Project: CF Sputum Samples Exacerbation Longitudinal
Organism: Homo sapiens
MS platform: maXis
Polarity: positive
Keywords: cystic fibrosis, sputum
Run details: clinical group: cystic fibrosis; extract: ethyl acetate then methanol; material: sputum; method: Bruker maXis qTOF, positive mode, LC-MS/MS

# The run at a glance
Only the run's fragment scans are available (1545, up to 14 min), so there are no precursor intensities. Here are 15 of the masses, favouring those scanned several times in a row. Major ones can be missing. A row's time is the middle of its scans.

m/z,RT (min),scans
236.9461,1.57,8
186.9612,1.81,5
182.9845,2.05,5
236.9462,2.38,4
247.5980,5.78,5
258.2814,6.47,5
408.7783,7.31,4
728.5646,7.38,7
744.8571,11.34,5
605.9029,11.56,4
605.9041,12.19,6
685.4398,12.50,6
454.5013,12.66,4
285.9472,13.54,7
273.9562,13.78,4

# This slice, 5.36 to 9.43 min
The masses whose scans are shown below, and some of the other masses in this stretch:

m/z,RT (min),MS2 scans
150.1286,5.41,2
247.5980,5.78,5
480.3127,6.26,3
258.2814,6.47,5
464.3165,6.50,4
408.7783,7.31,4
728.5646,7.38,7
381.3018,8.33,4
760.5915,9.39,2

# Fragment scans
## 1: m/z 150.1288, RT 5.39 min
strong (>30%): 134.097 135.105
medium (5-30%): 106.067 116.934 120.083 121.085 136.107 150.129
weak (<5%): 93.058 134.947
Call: Composition C10H16N+; not identified further. Confidence 1.00.

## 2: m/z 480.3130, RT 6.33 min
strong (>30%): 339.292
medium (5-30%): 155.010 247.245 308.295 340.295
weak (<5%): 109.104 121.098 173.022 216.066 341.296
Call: Composition C23H47NO7P+; not identified further. Confidence 1.00. Likely class: Glycerophospholipids.

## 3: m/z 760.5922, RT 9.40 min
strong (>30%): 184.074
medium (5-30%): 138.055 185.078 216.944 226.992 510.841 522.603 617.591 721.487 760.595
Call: Lipid PC 34:1 (C42H82NO8P, [M+H]+); chains and positions are not fixed. Confidence 0.96.

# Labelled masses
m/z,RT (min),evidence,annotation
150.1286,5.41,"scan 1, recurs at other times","C10H16N+ (perhaps background, or a peak's tail)"
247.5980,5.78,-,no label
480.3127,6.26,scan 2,C23H47NO7P+
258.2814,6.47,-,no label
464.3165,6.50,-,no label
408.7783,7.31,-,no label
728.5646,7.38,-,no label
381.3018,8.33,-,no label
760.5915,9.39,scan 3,"PC 34:1, C42H82NO8P [M+H]+"